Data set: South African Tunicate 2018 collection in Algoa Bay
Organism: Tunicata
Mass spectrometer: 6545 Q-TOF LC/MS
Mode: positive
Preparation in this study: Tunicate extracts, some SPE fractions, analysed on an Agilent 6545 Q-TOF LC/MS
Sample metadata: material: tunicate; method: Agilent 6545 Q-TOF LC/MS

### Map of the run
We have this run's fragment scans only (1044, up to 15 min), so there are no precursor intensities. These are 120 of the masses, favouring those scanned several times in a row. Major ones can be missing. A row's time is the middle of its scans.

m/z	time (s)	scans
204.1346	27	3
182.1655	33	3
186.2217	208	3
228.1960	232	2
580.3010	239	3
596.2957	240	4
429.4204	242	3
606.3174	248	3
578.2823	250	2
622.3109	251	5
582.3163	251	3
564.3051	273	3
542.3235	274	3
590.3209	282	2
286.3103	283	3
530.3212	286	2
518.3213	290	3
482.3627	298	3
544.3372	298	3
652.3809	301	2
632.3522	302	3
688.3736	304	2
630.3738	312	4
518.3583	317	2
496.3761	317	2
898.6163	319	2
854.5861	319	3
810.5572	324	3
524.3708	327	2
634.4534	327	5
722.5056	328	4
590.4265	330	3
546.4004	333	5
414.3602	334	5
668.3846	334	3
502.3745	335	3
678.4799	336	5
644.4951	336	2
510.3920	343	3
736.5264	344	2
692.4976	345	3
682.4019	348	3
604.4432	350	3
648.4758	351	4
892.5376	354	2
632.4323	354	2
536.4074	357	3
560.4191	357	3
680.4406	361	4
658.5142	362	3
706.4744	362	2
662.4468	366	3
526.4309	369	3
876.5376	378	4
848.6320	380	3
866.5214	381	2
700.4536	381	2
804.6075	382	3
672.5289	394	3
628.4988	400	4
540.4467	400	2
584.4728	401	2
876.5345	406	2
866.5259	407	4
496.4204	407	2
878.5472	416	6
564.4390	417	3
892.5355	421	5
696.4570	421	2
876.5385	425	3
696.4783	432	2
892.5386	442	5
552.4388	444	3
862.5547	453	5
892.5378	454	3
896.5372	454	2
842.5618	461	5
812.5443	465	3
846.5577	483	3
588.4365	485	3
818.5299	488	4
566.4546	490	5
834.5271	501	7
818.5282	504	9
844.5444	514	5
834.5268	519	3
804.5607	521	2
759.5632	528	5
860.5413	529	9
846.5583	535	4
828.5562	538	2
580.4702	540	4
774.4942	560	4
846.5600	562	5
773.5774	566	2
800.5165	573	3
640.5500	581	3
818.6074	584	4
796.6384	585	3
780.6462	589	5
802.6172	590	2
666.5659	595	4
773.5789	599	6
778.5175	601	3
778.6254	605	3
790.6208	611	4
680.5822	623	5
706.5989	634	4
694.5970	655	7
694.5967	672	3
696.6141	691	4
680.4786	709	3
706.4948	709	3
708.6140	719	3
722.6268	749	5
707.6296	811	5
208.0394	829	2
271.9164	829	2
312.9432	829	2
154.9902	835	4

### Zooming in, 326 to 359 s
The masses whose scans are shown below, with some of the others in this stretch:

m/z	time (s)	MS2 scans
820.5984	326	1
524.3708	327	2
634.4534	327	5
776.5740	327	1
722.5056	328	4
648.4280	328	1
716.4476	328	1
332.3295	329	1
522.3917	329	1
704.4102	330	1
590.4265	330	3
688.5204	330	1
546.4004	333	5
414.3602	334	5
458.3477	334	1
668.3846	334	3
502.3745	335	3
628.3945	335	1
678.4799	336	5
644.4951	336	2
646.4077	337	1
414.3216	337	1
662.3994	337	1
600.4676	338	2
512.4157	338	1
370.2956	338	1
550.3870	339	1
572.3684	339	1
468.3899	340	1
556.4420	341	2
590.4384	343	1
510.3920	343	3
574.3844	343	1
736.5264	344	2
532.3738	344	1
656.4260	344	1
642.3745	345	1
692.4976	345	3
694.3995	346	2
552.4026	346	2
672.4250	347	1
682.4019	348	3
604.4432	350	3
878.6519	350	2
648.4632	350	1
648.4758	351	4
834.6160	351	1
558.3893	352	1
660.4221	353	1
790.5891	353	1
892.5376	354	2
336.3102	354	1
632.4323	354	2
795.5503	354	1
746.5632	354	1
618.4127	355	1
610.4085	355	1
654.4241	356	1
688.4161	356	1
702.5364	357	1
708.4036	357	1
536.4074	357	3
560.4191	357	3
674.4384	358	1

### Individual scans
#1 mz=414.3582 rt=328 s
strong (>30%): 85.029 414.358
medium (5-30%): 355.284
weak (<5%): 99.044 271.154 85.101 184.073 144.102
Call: Lipid: CAR 17:0 (C24H47NO4, [M+H]+).
Assigned peaks:
  414.358 C24H48NO4+ (precursor)
  355.284 C21H39O4+
  99.044 C5H7O2+
  85.029 C4H5O2+

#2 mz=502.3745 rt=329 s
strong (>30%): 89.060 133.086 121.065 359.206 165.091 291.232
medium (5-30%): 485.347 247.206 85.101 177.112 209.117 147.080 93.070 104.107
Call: The ion is C27H52NO7+. Class: Benzene and substituted derivatives.
Assigned peaks:
  485.347 C27H49O7+
  359.206 C18H31O7+
  247.206 C17H27O+
  209.117 C12H17O3+
  165.091 C10H13O2+
  147.080 C10H11O+
  121.065 C8H9O+
  93.070 C7H9+
  85.101 C6H13+

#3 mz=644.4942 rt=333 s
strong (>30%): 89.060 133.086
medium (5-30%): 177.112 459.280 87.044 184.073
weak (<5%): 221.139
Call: Level 3: related to the [M+NH4]+ ion of Polidocanol, CCCCCCCCCCCCOCCOCCOCCOCCOCCOCCOCCOCCOCCO, with +C2H4O (+44.0262 Da). 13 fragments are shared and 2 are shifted. Ion C32H70NO11+, neutral C32H66O11. Treat the relationship as a lead only.
Assigned peaks:
  459.280 C20H43O11+
  221.139 C10H21O5+
  177.112 C8H17O4+
  133.086 C6H13O3+
  89.060 C4H9O2+
  87.044 C4H7O2+

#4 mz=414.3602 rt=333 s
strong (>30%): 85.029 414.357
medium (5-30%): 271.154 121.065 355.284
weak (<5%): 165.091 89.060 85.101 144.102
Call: The ion is C24H48NO4+. Class: Fatty Acyls.
Assigned peaks:
  414.357 C24H48NO4+ (precursor)
  355.284 C21H39O4+
  165.091 C10H13O2+
  121.065 C8H9O+
  85.029 C4H5O2+

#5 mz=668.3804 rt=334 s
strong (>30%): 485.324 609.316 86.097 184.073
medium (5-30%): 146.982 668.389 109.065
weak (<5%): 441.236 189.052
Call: By mass alone: 109.065 C7H9O+, 86.097 C5H12N+.

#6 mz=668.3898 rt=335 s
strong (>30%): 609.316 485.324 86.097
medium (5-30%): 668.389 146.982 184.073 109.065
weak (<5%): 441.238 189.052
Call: Tentative composition C33H60NNaO9P+.
Assigned peaks:
  668.389 C33H60NNaO9P+ (precursor)
  609.316 C30H51NaO9P+
  441.238 C21H39NaO6P+
  146.982 C2H5NaO4P+
  109.065 C7H9O+
  86.097 C5H12N+

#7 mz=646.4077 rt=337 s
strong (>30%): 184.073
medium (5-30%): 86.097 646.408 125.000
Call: Tentative composition C33H61NO9P+.
Assigned peaks:
  646.408 C33H61NO9P+ (precursor)
  125.000 C2H6O4P+
  86.097 C5H12N+

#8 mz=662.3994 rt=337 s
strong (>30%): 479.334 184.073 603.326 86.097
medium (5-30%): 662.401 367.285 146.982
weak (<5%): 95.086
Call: Mass differences fit C3H9N to 603.326. By mass alone: 86.097 C5H12N+. Ranked ion formulas (unconfirmed): C33H57N3NaO9+, score 0.36. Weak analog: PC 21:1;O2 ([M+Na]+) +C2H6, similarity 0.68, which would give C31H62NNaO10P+.

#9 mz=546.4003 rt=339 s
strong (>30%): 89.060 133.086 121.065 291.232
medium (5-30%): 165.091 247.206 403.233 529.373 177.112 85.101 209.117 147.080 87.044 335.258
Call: Tentatively CCCCCCCCCc1ccc(OCCOCCOCCOCCOCCOCCOCCO)cc1 or a related isomer (C29H52O8, [M+NH4]+). Class: Benzene and substituted derivatives.
Ranked candidates for C29H52O8 [M+NH4]+:
  CCCCCCCCCc1ccc(OCCOCCOCCOCCOCCOCCOCCO)cc1: 0.22
  CCCCCCC(C)(C)c1ccc(OCCOCCOCCOCCOCCOCCOCCO)cc1: 0.18
  something else: 0.60
Assigned peaks:
  529.373 C29H53O8+
  403.233 C20H35O8+
  291.232 C19H31O2+
  247.206 C17H27O+
  209.117 C12H17O3+
  165.091 C10H13O2+
  147.080 C10H11O+
  121.065 C8H9O+
  87.044 C4H7O2+
  85.101 C6H13+

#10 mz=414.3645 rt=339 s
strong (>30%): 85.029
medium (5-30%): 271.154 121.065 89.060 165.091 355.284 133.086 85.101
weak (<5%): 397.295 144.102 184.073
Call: By mass alone: 133.086 C6H13O3+, 121.065 C8H9O+, 89.060 C4H9O2+, 85.101 C6H13+, 85.029 C4H5O2+.

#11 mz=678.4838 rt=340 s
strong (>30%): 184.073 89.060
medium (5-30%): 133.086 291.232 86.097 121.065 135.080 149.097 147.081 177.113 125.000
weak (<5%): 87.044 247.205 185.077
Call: By mass alone: 149.097 C10H13O+, 135.080 C9H11O+, 133.086 C6H13O3+, 121.065 C8H9O+, 89.060 C4H9O2+, 86.097 C5H12N+.

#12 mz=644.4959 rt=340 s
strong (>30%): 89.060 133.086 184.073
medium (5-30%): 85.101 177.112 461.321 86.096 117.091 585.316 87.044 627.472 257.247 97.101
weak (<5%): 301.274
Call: By mass alone: 133.086 C6H13O3+, 117.091 C6H13O2+, 97.101 C7H13+, 89.060 C4H9O2+, 87.044 C4H7O2+, 86.096 C5H12N+, 85.101 C6H13+.

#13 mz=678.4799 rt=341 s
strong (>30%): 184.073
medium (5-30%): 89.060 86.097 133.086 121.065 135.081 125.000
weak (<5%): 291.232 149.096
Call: By mass alone: 135.081 C9H11O+, 133.086 C6H13O3+, 121.065 C8H9O+, 89.060 C4H9O2+, 86.097 C5H12N+.

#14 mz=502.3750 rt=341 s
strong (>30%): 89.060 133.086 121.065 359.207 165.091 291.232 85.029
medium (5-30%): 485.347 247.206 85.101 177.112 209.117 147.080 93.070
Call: Likely formula C27H48O7 ([M+NH4]+, ion C27H52NO7+). Class: Benzene and substituted derivatives.
Ranked candidates for C27H48O7 [M+NH4]+:
  CCCCCCC(C)(C)c1ccc(OCCOCCOCCOCCOCCOCCO)cc1: 0.21
  CCCCCCCCCc1ccc(OCCOCCOCCOCCOCCOCCO)cc1: 0.14
  something else: 0.65
Assigned peaks:
  485.347 C27H49O7+
  359.207 C18H31O7+
  247.206 C17H27O+
  209.117 C12H17O3+
  165.091 C10H13O2+
  147.080 C10H11O+
  121.065 C8H9O+
  93.070 C7H9+
  85.101 C6H13+
  85.029 C4H5O2+

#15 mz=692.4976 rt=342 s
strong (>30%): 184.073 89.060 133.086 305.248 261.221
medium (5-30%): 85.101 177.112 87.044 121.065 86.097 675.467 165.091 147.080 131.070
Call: By mass alone: 133.086 C6H13O3+, 131.070 C6H11O3+, 121.065 C8H9O+, 89.060 C4H9O2+, 87.044 C4H7O2+, 86.097 C5H12N+, 85.101 C6H13+.

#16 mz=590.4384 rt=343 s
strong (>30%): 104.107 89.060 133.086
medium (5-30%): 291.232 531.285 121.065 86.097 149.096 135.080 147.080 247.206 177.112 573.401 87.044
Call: By mass alone: 149.096 C10H13O+, 135.080 C9H11O+, 133.086 C6H13O3+, 121.065 C8H9O+, 104.107 C5H14NO+, 89.060 C4H9O2+, 87.044 C4H7O2+, 86.097 C5H12N+. Ranked ion formulas (unconfirmed): C30H60N3O8+, score 0.24.

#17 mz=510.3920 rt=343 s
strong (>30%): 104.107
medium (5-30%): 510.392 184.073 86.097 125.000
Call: Likely the lipid LPC O-18:0 (C26H56NO6P, [M+H]+).
Assigned peaks:
  510.392 C26H57NO6P+ (precursor)
  125.000 C2H6O4P+
  104.107 C5H14NO+
  86.097 C5H12N+

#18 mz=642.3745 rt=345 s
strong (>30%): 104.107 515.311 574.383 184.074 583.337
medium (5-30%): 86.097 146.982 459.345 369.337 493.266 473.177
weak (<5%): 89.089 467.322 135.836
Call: By mass alone: 104.107 C5H14NO+, 86.097 C5H12N+. Ranked ion formulas (unconfirmed): C31H58NNaO9P+, score 0.21.

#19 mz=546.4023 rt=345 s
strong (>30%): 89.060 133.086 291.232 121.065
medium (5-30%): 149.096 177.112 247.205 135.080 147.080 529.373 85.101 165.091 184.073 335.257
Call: Tentatively CCCCCCCCCc1ccc(OCCOCCOCCOCCOCCOCCOCCO)cc1 or a related isomer (C29H52O8, [M+NH4]+).
Ranked candidates for C29H52O8 [M+NH4]+:
  CCCCCCCCCc1ccc(OCCOCCOCCOCCOCCOCCOCCO)cc1: 0.22
  CCCCCCC(C)(C)c1ccc(OCCOCCOCCOCCOCCOCCOCCO)cc1: 0.18
  something else: 0.60
Assigned peaks:
  529.373 C29H53O8+
  291.232 C19H31O2+
  247.205 C17H27O+
  165.091 C10H13O2+
  149.096 C10H13O+
  147.080 C10H11O+
  135.080 C9H11O+
  121.065 C8H9O+
  85.101 C6H13+

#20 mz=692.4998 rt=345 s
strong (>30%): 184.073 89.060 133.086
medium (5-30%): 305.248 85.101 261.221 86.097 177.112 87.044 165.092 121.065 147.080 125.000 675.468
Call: By mass alone: 133.086 C6H13O3+, 121.065 C8H9O+, 89.060 C4H9O2+, 87.044 C4H7O2+, 86.097 C5H12N+, 85.101 C6H13+.

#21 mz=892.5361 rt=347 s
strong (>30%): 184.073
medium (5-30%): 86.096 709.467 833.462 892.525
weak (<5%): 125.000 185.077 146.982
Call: Mass differences fit C3H9N to 833.462. By mass alone: 86.096 C5H12N+.

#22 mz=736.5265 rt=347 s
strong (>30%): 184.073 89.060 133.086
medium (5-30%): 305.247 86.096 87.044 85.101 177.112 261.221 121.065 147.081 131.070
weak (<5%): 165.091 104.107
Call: [M+H]+ of PC O-34:6, C42H74NO7P (rule-based lipid annotation).
Assigned peaks:
  305.247 C20H33O2+
  261.221 C18H29O+
  165.091 C10H13O2+
  147.081 C10H11O+
  131.070 C6H11O3+
  121.065 C8H9O+
  104.107 C5H14NO+
  87.044 C4H7O2+
  86.096 C5H12N+
  85.101 C6H13+

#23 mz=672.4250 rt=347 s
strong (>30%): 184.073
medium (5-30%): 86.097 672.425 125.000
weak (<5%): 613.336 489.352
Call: Likely formula C35H62NO9P ([M+H]+, ion C35H63NO9P+). Class: Glycerophospholipids.
Assigned peaks:
  672.425 C35H63NO9P+ (precursor)
  125.000 C2H6O4P+
  86.097 C5H12N+

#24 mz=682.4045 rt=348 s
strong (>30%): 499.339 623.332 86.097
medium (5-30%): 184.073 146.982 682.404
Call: Likely formula C34H62NO9P ([M+Na]+, ion C34H62NNaO9P+). Class: Glycerophospholipids.
Assigned peaks:
  682.404 C34H62NNaO9P+ (precursor)
  623.332 C31H53NaO9P+
  146.982 C2H5NaO4P+
  86.097 C5H12N+

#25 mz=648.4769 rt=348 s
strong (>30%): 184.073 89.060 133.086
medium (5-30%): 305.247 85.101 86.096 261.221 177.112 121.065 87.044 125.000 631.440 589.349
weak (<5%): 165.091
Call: By mass alone: 133.086 C6H13O3+, 121.065 C8H9O+, 89.060 C4H9O2+, 87.044 C4H7O2+, 86.096 C5H12N+, 85.101 C6H13+.

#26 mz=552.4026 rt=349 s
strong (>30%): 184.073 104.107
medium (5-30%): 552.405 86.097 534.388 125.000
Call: LPC 20:0, C28H58NO7P, [M+H]+; lysophosphatidylcholine by its class-specific fragments. The spectrum gives chain length, not branching or attachment site.
Assigned peaks:
  552.405 C28H59NO7P+ (precursor)
  125.000 C2H6O4P+
  104.107 C5H14NO+
  86.097 C5H12N+

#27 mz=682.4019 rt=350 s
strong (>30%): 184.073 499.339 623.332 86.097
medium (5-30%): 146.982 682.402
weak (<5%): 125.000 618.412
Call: The ion is C34H62NNaO9P+. Class: Glycerophospholipids.
Assigned peaks:
  682.402 C34H62NNaO9P+ (precursor)
  623.332 C31H53NaO9P+
  146.982 C2H5NaO4P+
  86.097 C5H12N+

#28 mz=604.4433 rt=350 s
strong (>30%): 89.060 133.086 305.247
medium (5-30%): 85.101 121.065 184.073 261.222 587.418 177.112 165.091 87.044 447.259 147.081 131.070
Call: The ion is C32H62NO9+. Class: Phenol ethers.
Assigned peaks:
  447.259 C22H39O9+
  305.247 C20H33O2+
  261.222 C18H29O+
  165.091 C10H13O2+
  147.081 C10H11O+
  131.070 C6H11O3+
  121.065 C8H9O+
  87.044 C4H7O2+
  85.101 C6H13+

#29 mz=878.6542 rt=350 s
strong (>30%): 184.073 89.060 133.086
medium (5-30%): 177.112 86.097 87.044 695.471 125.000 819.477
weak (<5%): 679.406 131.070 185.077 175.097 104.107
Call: By mass alone: 133.086 C6H13O3+, 89.060 C4H9O2+, 87.044 C4H7O2+, 86.097 C5H12N+.

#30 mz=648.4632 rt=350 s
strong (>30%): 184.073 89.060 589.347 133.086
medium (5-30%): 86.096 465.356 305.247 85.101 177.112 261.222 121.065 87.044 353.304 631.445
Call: By mass alone: 133.086 C6H13O3+, 121.065 C8H9O+, 89.060 C4H9O2+, 87.044 C4H7O2+, 86.096 C5H12N+, 85.101 C6H13+.

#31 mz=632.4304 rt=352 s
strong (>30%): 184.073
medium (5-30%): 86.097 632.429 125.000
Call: Tentative composition C33H63NO8P+. This ion alone may not settle the call.
Assigned peaks:
  632.429 C33H63NO8P+ (precursor)
  125.000 C2H6O4P+
  86.097 C5H12N+

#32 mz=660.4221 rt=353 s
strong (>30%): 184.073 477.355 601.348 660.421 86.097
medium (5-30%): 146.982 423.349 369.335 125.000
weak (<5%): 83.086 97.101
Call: Appears at about the same time as scan 24, and together they fit one molecule, C34H62NO9P, as [M+Na]+ there and [M+H]+ here. A weak lead: PC 26:3;O, C34H62NO9P, [M+H]+. This ion alone may not settle the call.
Assigned peaks:
  660.421 C34H63NO9P+ (precursor)
  601.348 C31H54O9P+
  369.335 C23H45O3+
  125.000 C2H6O4P+
  86.097 C5H12N+
  83.086 C6H11+

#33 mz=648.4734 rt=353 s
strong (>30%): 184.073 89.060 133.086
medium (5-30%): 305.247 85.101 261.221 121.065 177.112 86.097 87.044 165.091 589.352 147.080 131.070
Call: By mass alone: 165.091 C10H13O2+, 133.086 C6H13O3+, 131.070 C6H11O3+, 121.065 C8H9O+, 89.060 C4H9O2+, 87.044 C4H7O2+, 86.097 C5H12N+, 85.101 C6H13+.

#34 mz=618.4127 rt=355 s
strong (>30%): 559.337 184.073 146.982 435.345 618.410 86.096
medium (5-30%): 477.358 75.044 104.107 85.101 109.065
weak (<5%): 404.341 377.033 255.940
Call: Tentative composition C32H61NO8P+.
Assigned peaks:
  618.410 C32H61NO8P+ (precursor)
  477.358 C29H49O5+
  435.345 C27H47O4+
  109.065 C7H9O+
  104.107 C5H14NO+
  86.096 C5H12N+
  85.101 C6H13+
  75.044 C3H7O2+

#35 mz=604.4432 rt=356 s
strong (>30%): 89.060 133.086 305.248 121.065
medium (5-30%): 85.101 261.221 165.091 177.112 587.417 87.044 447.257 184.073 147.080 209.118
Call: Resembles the [M+NH4]+ spectrum of Nonoxynol-9 (CCCCCCCCCc1ccc(OCCOCCOCCOCCOCCOCCOCCOCCOCCO)cc1, m/z 634.4525); the precursor differs by -CH2O. (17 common, 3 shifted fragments) So [M+NH4]+ of C32H58O9. Treat the relationship as a lead only.
Assigned peaks:
  587.417 C32H59O9+
  305.248 C20H33O2+
  261.221 C18H29O+
  209.118 C12H17O3+
  165.091 C10H13O2+
  147.080 C10H11O+
  121.065 C8H9O+
  87.044 C4H7O2+
  85.101 C6H13+

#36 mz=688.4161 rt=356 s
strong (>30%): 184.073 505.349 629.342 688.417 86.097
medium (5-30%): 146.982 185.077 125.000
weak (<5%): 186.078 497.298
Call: Tentative composition C33H64NNaO10P+. Class: Glycerophospholipids.
Assigned peaks:
  688.417 C33H64NNaO10P+ (precursor)
  629.342 C30H55NaO10P+
  505.349 C28H50NaO6+
  146.982 C2H5NaO4P+
  86.097 C5H12N+

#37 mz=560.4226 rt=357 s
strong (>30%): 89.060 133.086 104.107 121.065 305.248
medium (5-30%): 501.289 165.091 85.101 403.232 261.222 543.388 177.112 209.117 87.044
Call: By mass alone: 133.086 C6H13O3+, 121.065 C8H9O+, 104.107 C5H14NO+, 89.060 C4H9O2+, 87.044 C4H7O2+, 85.101 C6H13+.

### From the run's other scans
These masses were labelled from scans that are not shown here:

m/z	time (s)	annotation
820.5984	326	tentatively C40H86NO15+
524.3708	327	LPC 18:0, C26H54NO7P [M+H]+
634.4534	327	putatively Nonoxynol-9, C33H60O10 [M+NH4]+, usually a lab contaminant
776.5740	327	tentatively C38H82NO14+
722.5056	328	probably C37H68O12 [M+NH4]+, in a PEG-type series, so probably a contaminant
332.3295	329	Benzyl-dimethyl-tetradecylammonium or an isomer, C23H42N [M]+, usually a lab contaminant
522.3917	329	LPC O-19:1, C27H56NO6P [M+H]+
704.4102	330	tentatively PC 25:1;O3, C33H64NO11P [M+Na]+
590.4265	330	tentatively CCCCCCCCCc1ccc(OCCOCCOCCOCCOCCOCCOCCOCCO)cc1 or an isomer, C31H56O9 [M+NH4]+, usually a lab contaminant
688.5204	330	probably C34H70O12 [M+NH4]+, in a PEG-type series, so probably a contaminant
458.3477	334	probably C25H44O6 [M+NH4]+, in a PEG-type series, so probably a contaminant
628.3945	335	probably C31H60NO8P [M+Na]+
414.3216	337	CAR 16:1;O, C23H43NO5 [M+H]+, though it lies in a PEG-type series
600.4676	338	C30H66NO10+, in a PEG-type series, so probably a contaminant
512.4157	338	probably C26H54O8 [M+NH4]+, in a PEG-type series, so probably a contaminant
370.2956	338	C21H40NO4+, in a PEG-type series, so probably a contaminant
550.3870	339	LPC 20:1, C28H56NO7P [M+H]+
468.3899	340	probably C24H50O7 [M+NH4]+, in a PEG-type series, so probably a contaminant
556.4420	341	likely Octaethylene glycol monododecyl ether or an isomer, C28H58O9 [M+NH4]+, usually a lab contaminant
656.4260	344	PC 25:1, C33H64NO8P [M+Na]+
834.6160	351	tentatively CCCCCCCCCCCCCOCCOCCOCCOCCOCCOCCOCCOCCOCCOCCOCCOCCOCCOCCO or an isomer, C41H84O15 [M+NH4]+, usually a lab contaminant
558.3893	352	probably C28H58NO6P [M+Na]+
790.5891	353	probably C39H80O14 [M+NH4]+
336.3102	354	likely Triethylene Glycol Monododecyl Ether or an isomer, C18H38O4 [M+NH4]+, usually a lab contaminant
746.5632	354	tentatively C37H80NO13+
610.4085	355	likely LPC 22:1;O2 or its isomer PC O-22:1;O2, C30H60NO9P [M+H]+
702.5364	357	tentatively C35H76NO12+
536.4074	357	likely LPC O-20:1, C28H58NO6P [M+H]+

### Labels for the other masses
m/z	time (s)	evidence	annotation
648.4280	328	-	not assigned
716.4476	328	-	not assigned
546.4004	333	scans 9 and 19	tentatively CCCCCCCCCc1ccc(OCCOCCOCCOCCOCCOCCOCCO)cc1 or an isomer, C29H52O8 [M+NH4]+, usually a lab contaminant
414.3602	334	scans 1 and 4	CAR 17:0, C24H47NO4 [M+H]+
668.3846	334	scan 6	tentatively C33H60NNaO9P+
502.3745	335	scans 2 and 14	probably C27H48O7 [M+NH4]+, in a PEG-type series, so probably a contaminant
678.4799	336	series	probably an ethoxylated polymer, in a series 44.026 Da apart in neutral mass
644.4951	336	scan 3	probably C32H66O11 [M+NH4]+, in a PEG-type series, so probably a contaminant
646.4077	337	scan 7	tentatively C33H61NO9P+
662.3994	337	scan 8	not assigned
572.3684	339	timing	probably [M+Na]+ of the molecule that gives 550.3870 (LPC 20:1)
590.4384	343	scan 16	not assigned
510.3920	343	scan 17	likely LPC O-18:0, C26H56NO6P [M+H]+
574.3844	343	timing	probably [M+Na]+ of the molecule that gives 552.4026 (LPC 20:0)
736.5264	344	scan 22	PC O-34:6, C42H74NO7P [M+H]+
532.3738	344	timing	probably [M+Na]+ of the molecule that gives 510.3920 (likely LPC O-18:0)
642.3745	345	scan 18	not assigned
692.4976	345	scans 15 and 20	not assigned
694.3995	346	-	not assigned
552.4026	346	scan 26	LPC 20:0, C28H58NO7P [M+H]+
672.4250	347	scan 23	probably C35H62NO9P [M+H]+
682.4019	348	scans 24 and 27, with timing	probably [M+Na]+ of the molecule that gives 660.4221 (tentatively PC 26:3;O)
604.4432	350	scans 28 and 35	probably C32H58O9 [M+NH4]+
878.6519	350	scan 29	not assigned
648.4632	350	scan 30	not assigned
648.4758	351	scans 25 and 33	not assigned
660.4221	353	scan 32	tentatively PC 26:3;O, C34H62NO9P [M+H]+
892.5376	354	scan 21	not assigned
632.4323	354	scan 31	tentatively C33H63NO8P+
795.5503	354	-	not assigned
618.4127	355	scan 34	tentatively C32H61NO8P+
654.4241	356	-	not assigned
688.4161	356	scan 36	tentatively C33H64NNaO10P+
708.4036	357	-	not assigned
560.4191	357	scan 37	not assigned
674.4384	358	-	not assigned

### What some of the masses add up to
- At 339 s, 2 masses probably come from one molecule, LPC 20:1 (C28H56NO7P): 550.3870 [M+H]+ and 572.3684 [M+Na]+.
- At 343 s, 2 masses probably come from one molecule, likely LPC O-18:0 (C26H56NO6P): 510.3920 [M+H]+ and 532.3738 [M+Na]+.
- At 346 s, 2 masses probably come from one molecule, LPC 20:0 (C28H58NO7P): 552.4026 [M+H]+ and 574.3844 [M+Na]+.
- At 353 s, 2 masses probably come from one molecule, tentatively PC 26:3;O (C34H62NO9P): 660.4221 [M+H]+ and 682.4019 [M+Na]+.